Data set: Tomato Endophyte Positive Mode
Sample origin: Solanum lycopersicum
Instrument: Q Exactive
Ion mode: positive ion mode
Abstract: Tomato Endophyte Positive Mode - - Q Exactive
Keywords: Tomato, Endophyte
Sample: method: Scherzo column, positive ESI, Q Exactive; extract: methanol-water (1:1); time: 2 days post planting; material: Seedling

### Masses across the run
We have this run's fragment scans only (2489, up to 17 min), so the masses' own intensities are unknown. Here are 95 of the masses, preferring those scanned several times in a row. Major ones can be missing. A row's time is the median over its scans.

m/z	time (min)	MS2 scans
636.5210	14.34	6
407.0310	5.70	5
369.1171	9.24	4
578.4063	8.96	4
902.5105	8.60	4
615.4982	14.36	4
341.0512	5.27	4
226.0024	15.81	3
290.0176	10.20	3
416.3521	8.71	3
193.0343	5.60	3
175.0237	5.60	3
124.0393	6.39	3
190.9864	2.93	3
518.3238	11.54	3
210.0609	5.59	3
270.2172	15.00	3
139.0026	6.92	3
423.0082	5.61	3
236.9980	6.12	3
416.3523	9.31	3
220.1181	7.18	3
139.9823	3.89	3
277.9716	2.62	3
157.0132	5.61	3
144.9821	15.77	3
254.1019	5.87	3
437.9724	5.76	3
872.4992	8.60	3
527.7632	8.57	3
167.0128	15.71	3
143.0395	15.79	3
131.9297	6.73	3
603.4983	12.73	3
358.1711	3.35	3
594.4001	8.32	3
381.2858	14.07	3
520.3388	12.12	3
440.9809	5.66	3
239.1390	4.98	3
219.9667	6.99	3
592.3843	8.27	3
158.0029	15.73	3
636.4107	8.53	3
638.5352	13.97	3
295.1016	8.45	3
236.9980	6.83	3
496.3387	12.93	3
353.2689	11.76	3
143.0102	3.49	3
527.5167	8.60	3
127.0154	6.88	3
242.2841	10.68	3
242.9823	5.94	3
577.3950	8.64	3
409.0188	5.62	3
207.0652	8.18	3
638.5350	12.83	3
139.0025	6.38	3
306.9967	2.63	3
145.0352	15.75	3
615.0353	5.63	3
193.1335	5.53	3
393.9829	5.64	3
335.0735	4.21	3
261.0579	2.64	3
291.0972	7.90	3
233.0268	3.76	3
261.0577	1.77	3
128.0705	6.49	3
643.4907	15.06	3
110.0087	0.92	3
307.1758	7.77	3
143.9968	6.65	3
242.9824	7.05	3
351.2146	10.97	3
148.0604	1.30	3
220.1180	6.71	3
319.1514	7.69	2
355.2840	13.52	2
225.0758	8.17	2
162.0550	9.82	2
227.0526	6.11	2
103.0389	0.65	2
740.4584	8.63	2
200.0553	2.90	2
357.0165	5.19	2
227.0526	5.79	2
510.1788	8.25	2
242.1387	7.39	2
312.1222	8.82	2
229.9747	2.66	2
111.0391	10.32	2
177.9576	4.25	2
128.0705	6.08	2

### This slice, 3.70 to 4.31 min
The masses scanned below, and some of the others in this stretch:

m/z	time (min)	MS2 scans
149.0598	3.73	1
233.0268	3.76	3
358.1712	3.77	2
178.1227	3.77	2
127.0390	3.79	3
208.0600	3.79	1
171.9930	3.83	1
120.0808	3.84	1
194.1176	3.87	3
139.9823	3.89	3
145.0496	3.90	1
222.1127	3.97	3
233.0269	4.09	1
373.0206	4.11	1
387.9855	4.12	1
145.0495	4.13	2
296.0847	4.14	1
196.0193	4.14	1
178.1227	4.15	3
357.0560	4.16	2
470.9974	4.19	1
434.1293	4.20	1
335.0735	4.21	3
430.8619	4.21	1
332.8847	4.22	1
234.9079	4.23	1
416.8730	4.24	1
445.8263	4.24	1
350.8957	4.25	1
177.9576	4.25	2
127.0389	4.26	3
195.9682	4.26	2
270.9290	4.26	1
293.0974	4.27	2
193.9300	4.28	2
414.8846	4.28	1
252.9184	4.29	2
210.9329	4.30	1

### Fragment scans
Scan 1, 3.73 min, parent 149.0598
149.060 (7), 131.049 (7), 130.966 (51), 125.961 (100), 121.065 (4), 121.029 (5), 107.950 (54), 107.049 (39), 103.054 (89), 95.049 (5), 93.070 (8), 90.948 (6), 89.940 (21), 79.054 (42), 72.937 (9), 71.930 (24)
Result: Likely formula C9H8O2 ([M+H]+, ion C9H9O2+).

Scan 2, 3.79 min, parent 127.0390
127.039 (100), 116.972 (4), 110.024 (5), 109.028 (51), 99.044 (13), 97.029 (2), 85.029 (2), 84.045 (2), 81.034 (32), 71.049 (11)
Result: Composition C6H7O3+; not identified further. (p = 1.00).
Annotated peaks: 71.049 = C4H7O+ loss of C2O2 | 81.034 = C5H5O+ loss of CH2O2 | 85.029 = C4H5O2+ loss of C2H2O | 97.029 = C5H5O2+ loss of CH2O | 99.044 = C5H7O2+ loss of CO | 109.028 = C6H5O2+ loss of H2O | 127.039 = precursor

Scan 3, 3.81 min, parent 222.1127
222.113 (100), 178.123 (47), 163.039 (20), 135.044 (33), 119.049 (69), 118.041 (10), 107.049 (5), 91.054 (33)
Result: Composition C12H16NO3+; not identified further. (p = 1.00).
Annotated peaks: 91.054 = C7H7+ | 107.049 = C7H7O+ | 118.041 = C8H6O+• | 119.049 = C8H7O+ | 135.044 = C8H7O2+ loss of C4H9NO | 163.039 = C9H7O3+ loss of C3H9N | 178.123 = C11H16NO+ loss of CO2 | 222.113 = precursor

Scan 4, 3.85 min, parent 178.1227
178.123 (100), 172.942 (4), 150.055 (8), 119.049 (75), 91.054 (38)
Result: Composition C11H16NO+; not identified further. (p = 1.00).
Annotated peaks: 91.054 = C7H7+ loss of C4H9NO | 119.049 = C8H7O+ loss of C3H9N | 178.123 = precursor
Candidates for C11H16NO [M]+, with the chance of each: [(E)-2-(4-hydroxyphenyl)ethenyl]-trimethylazanium, C[N+](C)(C)C=Cc1ccc(O)cc1: 12% | trimethyl(phenacyl)azanium, C[N+](C)(C)CC(=O)c1ccccc1: 10% | trimethyl-(4-methylbenzoyl)azanium, Cc1ccc(C(=O)[N+](C)(C)C)cc1: 6% | (2-formylphenyl)methyl-trimethylazanium, C[N+](C)(C)Cc1ccccc1C=O: 5% | something else: 67%

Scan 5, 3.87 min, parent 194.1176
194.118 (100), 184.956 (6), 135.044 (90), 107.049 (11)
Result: Composition C11H16NO2+; not identified further. (p = 0.99).
Annotated peaks: 107.049 = C7H7O+ loss of C4H9NO | 135.044 = C8H7O2+ loss of C3H9N | 194.118 = precursor

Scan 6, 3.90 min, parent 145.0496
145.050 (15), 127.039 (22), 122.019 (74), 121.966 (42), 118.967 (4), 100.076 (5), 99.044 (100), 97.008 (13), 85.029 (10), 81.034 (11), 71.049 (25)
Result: Composition C6H9O4+; not identified further. (p = 1.00).
Annotated peaks: 71.049 = C4H7O+ loss of C2H2O3 | 81.034 = C5H5O+ loss of CH2O2 + H2O | 85.029 = C4H5O2+ loss of C2H4O2 | 99.044 = C5H7O2+ loss of CH2O2 | 127.039 = C6H7O3+ loss of H2O | 145.050 = precursor

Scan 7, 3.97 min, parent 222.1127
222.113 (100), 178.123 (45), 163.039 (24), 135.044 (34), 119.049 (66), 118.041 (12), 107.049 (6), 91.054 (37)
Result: Composition C12H16NO3+; not identified further. (p = 1.00).
Annotated peaks: 91.054 = C7H7+ | 107.049 = C7H7O+ | 118.041 = C8H6O+• | 119.049 = C8H7O+ | 135.044 = C8H7O2+ loss of C4H9NO | 163.039 = C9H7O3+ loss of C3H9N | 178.123 = C11H16NO+ loss of CO2 | 222.113 = precursor

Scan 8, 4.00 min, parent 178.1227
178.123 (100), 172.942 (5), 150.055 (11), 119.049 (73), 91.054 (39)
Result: Composition C11H16NO+; not identified further. (p = 1.00).
Annotated peaks: 91.054 = C7H7+ loss of C4H9NO | 119.049 = C8H7O+ loss of C3H9N | 178.123 = precursor
Candidates for C11H16NO [M]+, with the chance of each: [(E)-2-(4-hydroxyphenyl)ethenyl]-trimethylazanium, C[N+](C)(C)C=Cc1ccc(O)cc1: 12% | trimethyl(phenacyl)azanium, C[N+](C)(C)CC(=O)c1ccccc1: 10% | trimethyl-(4-methylbenzoyl)azanium, Cc1ccc(C(=O)[N+](C)(C)C)cc1: 6% | (2-formylphenyl)methyl-trimethylazanium, C[N+](C)(C)Cc1ccccc1C=O: 5% | something else: 67%

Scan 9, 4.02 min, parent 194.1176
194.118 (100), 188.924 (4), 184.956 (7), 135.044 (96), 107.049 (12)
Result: Composition C11H16NO2+; not identified further. (p = 0.99).
Annotated peaks: 107.049 = C7H7O+ loss of C4H9NO | 135.044 = C8H7O2+ loss of C3H9N | 194.118 = precursor

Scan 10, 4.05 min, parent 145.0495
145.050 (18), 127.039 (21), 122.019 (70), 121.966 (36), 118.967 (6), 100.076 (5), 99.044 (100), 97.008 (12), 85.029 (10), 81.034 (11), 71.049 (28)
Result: Composition C6H9O4+; not identified further. (p = 1.00).
Annotated peaks: 71.049 = C4H7O+ loss of C2H2O3 | 81.034 = C5H5O+ loss of CH2O2 + H2O | 85.029 = C4H5O2+ loss of C2H4O2 | 99.044 = C5H7O2+ loss of CH2O2 | 127.039 = C6H7O3+ loss of H2O | 145.050 = precursor

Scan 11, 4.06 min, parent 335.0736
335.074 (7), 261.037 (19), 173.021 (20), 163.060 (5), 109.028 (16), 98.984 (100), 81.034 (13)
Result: Likely formula C9H19O11P ([M+H]+, ion C9H20O11P+). (p = 1.00).
Annotated peaks: 81.034 = C5H5O+ | 98.984 = H4O4P+ | 109.028 = C6H5O2+ | 163.060 = C6H11O5+ | 173.021 = C3H10O6P+ | 261.037 = C6H14O9P+ loss of C3H6O2 | 335.074 = precursor
Candidates for C9H19O11P [M+H]+, with the chance of each: Glycerylphosphoinositol, O=P(O)(OCC(O)CO)OC1C(O)C(O)C(O)C(O)C1O: 39% | O=P(O)(OCC(O)CO)OC1OC(CO)C(O)C(O)C1O: 4% | O=P(O)(OC(CO)CO)OC1C(O)C(O)C(O)C(O)C1O (in silico): 3% | something else: 54%

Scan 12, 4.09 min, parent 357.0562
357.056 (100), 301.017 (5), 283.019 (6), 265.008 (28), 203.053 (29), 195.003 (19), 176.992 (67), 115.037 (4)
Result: Appears at about the same time as scan 11, and together they fit one molecule, C9H19O11P, as [M+H]+ there and [M+Na]+ here. So this ion is probably C9H19NaO11P+.
Annotated peaks: 115.037 = C3H8NaO3+ | 176.992 = C3H7NaO5P+ | 195.003 = C3H9NaO6P+ | 203.053 = C6H12NaO6+ | 265.008 = C6H11NaO8P+ loss of C3H8O3 | 283.019 = C6H13NaO9P+ loss of C3H6O2 | 357.056 = precursor
Candidates for C9H19O11P [M+Na]+, with the chance of each: Glycerylphosphoinositol, O=P(O)(OCC(O)CO)OC1C(O)C(O)C(O)C(O)C1O: 40% | O=P(O)(OC(CO)CO)OC1C(O)C(O)C(O)C(O)C1O (in silico): 5% | O=P(O)(OCC(O)CO)OC1OC(CO)C(O)C(O)C1O: 4% | something else: 51%

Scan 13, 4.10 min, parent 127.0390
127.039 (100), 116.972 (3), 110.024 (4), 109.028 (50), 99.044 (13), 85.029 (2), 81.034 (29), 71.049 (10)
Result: Composition C6H7O3+; not identified further. (p = 1.00).
Annotated peaks: 71.049 = C4H7O+ loss of C2O2 | 81.034 = C5H5O+ loss of CH2O2 | 85.029 = C4H5O2+ loss of C2H2O | 99.044 = C5H7O2+ loss of CO | 109.028 = C6H5O2+ loss of H2O | 127.039 = precursor

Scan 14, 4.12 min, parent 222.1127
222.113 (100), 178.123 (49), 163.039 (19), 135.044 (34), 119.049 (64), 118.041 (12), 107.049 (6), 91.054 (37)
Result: Composition C12H16NO3+; not identified further. (p = 1.00).
Annotated peaks: 91.054 = C7H7+ | 107.049 = C7H7O+ | 118.041 = C8H6O+• | 119.049 = C8H7O+ | 135.044 = C8H7O2+ loss of C4H9NO | 163.039 = C9H7O3+ loss of C3H9N | 178.123 = C11H16NO+ loss of CO2 | 222.113 = precursor

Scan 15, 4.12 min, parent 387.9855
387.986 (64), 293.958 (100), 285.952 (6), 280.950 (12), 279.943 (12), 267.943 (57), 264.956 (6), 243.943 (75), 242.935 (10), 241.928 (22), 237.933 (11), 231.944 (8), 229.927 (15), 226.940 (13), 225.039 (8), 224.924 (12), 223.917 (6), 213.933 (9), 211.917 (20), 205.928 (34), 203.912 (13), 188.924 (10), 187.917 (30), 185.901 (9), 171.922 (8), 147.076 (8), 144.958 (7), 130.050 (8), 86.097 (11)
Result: Losses from the precursor: C6H10O4 to 241.928. Low-mass fragments fit 147.076 C5H11N2O3+, 130.050 C5H8NO3+, 86.097 C5H12N+. No formula scored well. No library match.

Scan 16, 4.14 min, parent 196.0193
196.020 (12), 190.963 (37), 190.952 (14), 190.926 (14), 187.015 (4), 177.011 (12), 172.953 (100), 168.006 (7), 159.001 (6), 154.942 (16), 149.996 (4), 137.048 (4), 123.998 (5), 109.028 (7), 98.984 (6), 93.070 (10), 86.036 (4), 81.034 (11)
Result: Low-mass fragments fit 109.028 C6H5O2+, 81.034 C5H5O+. No formula scored well. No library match.

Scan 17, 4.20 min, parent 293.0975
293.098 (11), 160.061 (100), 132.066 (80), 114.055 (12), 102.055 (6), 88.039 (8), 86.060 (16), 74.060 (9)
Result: C10H16N2O8, seen as [M+H]+. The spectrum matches EDTA, O=C(O)CN(CCN(CC(=O)O)CC(=O)O)CC(=O)O (MSI level 2). Isomers are not excluded.
Annotated peaks: 74.060 = C3H8NO+ | 86.060 = C4H8NO+ | 88.039 = C3H6NO2+ | 102.055 = C4H8NO2+ | 114.055 = C5H8NO2+ | 132.066 = C5H10NO3+ | 160.061 = C6H10NO4+ (*CCN(CC(=O)O)CC(=O)O) | 293.098 = precursor

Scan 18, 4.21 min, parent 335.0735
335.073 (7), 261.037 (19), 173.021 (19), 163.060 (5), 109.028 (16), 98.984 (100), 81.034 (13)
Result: Likely formula C9H19O11P ([M+H]+, ion C9H20O11P+). (p = 1.00).
Annotated peaks: 81.034 = C5H5O+ | 98.984 = H4O4P+ | 109.028 = C6H5O2+ | 163.060 = C6H11O5+ | 173.021 = C3H10O6P+ | 261.037 = C6H14O9P+ loss of C3H6O2 | 335.073 = precursor
Candidates for C9H19O11P [M+H]+, with the chance of each: Glycerylphosphoinositol, O=P(O)(OCC(O)CO)OC1C(O)C(O)C(O)C(O)C1O: 39% | O=P(O)(OCC(O)CO)OC1OC(CO)C(O)C(O)C1O: 4% | O=P(O)(OC(CO)CO)OC1C(O)C(O)C(O)C(O)C1O (in silico): 3% | something else: 54%

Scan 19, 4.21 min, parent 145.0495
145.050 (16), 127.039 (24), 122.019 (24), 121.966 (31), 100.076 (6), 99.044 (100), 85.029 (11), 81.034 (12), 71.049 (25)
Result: Composition C6H9O4+; not identified further. (p = 1.00).
Annotated peaks: 71.049 = C4H7O+ loss of C2H2O3 | 81.034 = C5H5O+ loss of CH2O2 + H2O | 85.029 = C4H5O2+ loss of C2H4O2 | 99.044 = C5H7O2+ loss of CH2O2 | 127.039 = C6H7O3+ loss of H2O | 145.050 = precursor

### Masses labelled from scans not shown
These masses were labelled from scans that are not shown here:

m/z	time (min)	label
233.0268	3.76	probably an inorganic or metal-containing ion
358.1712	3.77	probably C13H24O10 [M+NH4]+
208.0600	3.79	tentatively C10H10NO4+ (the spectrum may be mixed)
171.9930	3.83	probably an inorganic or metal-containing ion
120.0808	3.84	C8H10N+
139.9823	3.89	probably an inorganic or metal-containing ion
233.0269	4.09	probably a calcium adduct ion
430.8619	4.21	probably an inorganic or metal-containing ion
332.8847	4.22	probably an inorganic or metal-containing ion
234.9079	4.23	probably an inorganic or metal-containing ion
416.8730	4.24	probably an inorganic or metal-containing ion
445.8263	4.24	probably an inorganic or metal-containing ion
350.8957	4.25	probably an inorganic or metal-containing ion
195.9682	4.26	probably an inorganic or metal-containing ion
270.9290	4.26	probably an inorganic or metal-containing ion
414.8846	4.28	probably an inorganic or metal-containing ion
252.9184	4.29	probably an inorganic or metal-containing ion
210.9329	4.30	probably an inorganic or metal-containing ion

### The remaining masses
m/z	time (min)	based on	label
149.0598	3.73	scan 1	probably C9H8O2 [M+H]+
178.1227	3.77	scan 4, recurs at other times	C11H16NO+ (perhaps background, or a peak's tail)
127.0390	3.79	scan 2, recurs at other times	C6H7O3+ (perhaps background, or a peak's tail)
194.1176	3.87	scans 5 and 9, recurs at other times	C11H16NO2+ (perhaps background, or a peak's tail)
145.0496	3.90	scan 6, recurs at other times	C6H9O4+ (perhaps background, or a peak's tail)
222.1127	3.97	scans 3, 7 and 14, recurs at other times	C12H16NO3+ (perhaps background, or a peak's tail)
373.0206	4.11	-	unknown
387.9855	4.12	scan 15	unknown
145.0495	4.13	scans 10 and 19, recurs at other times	C6H9O4+ (perhaps background, or a peak's tail)
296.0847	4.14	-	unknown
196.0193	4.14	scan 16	unknown
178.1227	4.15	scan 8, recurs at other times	C11H16NO+ (perhaps background, or a peak's tail)
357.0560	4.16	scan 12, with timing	probably [M+Na]+ of the molecule that gives 335.0735 (C9H19O11P)
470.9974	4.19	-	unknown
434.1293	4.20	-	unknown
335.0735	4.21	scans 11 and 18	probably C9H19O11P [M+H]+
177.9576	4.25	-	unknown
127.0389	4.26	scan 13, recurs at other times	C6H7O3+ (perhaps background, or a peak's tail)
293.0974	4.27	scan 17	putatively EDTA, C10H16N2O8 [M+H]+, usually a lab contaminant
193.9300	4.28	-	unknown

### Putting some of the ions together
- At 4.21 min, 2 masses probably come from one molecule, C9H19O11P: 335.0735 [M+H]+ and 357.0560 [M+Na]+.